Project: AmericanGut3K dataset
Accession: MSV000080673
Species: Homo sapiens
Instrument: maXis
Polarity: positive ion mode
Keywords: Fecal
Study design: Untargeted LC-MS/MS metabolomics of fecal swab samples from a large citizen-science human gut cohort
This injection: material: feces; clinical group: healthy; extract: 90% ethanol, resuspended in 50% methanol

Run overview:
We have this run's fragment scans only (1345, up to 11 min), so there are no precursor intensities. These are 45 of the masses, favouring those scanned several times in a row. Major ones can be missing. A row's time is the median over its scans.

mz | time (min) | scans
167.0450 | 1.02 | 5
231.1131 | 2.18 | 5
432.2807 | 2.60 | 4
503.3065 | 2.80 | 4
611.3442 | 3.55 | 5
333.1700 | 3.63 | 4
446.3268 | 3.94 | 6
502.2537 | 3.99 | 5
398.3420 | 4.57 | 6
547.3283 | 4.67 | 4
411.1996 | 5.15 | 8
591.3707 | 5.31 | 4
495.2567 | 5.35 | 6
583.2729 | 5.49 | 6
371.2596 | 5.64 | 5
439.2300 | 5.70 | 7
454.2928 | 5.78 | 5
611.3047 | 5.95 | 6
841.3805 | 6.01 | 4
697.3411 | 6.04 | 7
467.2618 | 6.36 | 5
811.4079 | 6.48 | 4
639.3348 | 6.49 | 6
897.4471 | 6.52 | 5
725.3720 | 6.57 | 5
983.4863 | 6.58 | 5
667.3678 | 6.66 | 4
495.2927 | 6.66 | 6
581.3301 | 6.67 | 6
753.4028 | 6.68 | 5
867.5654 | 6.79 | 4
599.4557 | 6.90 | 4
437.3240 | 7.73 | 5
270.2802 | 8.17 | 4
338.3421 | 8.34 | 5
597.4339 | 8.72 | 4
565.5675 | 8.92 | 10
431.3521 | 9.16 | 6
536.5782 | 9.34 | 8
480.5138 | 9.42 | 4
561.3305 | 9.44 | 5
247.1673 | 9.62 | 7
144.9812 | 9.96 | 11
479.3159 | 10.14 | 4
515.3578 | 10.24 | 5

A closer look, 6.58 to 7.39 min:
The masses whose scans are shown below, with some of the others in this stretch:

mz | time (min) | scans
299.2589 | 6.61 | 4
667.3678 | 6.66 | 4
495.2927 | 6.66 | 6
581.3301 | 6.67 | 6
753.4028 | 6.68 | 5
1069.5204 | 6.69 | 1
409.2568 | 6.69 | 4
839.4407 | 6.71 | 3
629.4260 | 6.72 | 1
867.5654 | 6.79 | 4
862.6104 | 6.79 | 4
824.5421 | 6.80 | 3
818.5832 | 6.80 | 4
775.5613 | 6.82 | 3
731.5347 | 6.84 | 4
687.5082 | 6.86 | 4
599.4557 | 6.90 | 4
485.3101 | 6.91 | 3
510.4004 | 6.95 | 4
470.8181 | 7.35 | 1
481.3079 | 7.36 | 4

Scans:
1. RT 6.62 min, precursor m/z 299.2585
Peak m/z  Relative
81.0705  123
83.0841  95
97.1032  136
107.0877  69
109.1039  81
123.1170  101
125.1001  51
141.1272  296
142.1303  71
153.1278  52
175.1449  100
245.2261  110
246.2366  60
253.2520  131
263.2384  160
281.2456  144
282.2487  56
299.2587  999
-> Ion formula C18H35O3+; adduct and structure open. This scan alone may not settle the call.

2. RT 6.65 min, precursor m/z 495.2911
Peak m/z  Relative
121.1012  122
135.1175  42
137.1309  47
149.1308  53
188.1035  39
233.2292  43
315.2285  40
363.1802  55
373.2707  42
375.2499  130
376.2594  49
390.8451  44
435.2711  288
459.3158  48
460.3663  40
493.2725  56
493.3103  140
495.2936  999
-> Ion formula probably C25H44NaO8+. This scan alone may not settle the call.

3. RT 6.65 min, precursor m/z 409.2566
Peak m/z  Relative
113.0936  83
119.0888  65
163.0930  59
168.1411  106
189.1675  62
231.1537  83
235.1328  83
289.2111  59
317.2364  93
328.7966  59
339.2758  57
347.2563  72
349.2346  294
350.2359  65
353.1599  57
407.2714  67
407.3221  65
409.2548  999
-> Ion formula probably C21H38NaO6+.

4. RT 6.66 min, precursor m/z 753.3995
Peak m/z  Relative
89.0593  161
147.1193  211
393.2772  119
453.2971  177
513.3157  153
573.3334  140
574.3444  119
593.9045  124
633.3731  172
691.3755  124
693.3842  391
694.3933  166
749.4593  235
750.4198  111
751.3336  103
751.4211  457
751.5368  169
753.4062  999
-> Losses from the precursor: C6H12O6 to 573.3334. Fragments with one fitting formula: 89.0593 C4H9O2+. Possible markers: 89.0593 (polyethylene glycol unit).

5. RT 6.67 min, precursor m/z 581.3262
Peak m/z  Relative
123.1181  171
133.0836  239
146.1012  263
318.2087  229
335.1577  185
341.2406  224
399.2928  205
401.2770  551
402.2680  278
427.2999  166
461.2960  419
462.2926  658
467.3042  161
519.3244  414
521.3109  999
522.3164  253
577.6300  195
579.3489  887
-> Unassigned.

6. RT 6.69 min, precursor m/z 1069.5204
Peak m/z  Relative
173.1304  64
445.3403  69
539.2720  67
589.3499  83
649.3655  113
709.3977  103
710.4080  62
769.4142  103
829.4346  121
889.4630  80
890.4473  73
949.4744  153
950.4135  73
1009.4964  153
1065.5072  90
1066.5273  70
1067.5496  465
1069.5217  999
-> Ion formula probably C51H82NaO22+.
Peaks: 445.3403 C30H46NaO+; 589.3499 C35H50NaO6+; 1009.4964 C49H78NaO20+ loss of C2H4O2; 1069.5217 C51H82NaO22+ precursor

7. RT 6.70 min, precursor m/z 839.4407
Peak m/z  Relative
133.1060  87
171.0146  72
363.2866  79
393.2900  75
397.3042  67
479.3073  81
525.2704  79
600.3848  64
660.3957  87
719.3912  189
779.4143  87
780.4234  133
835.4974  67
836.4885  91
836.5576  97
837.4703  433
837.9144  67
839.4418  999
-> Ion formula probably C41H68NaO16+. This scan alone may not settle the call.

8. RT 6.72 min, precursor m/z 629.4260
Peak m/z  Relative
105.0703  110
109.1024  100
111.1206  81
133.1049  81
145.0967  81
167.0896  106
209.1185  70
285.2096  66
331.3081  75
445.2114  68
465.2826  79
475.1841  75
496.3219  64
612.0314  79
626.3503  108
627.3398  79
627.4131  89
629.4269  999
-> Ion formula probably C34H61O10+. This scan alone may not settle the call.

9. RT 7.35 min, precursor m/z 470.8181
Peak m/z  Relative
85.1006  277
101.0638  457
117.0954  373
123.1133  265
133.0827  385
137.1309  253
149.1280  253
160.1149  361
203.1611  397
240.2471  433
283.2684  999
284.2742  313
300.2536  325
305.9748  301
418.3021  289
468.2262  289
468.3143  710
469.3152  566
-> Fragments with one fitting formula: 149.1280 C6H17N2O2+, 85.1006 C6H13+.

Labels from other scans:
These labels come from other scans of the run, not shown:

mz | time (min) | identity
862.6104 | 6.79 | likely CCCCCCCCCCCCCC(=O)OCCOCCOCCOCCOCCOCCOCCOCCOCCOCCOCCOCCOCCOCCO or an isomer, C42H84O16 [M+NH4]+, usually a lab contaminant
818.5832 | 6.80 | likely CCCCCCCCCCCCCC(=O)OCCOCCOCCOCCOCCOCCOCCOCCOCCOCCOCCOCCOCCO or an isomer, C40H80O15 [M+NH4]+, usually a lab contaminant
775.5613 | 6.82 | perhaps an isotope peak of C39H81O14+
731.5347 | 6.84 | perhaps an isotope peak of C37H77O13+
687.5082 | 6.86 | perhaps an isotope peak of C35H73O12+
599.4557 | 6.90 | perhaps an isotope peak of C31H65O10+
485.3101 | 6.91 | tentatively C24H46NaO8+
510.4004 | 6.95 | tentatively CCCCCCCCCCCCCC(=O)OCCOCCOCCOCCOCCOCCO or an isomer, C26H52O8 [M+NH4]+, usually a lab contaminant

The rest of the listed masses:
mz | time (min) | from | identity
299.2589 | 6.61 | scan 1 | probably C18H35O3+
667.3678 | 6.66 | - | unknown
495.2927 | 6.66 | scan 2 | tentatively C25H44NaO8+
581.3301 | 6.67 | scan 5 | unknown
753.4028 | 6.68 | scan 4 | unknown
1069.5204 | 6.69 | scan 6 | tentatively C51H82NaO22+
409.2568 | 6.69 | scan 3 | tentatively C21H38NaO6+
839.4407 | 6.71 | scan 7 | tentatively C41H68NaO16+
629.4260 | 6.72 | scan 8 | tentatively C34H61O10+
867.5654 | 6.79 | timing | probably [M+Na]+ of the molecule that gives 862.6104 (C42H84O16), usually a lab contaminant
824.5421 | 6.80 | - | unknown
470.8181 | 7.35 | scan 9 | unknown
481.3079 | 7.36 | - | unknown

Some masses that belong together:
- At 6.79 min, 2 masses probably come from one molecule, likely CCCCCCCCCCCCCC(=O)OCCOCCOCCOCCOCCOCCOCCOCCOCCOCCOCCOCCOCCOCCO or an isomer (C42H84O16), usually a lab contaminant: 862.6104 [M+NH4]+ and 867.5654 [M+Na]+.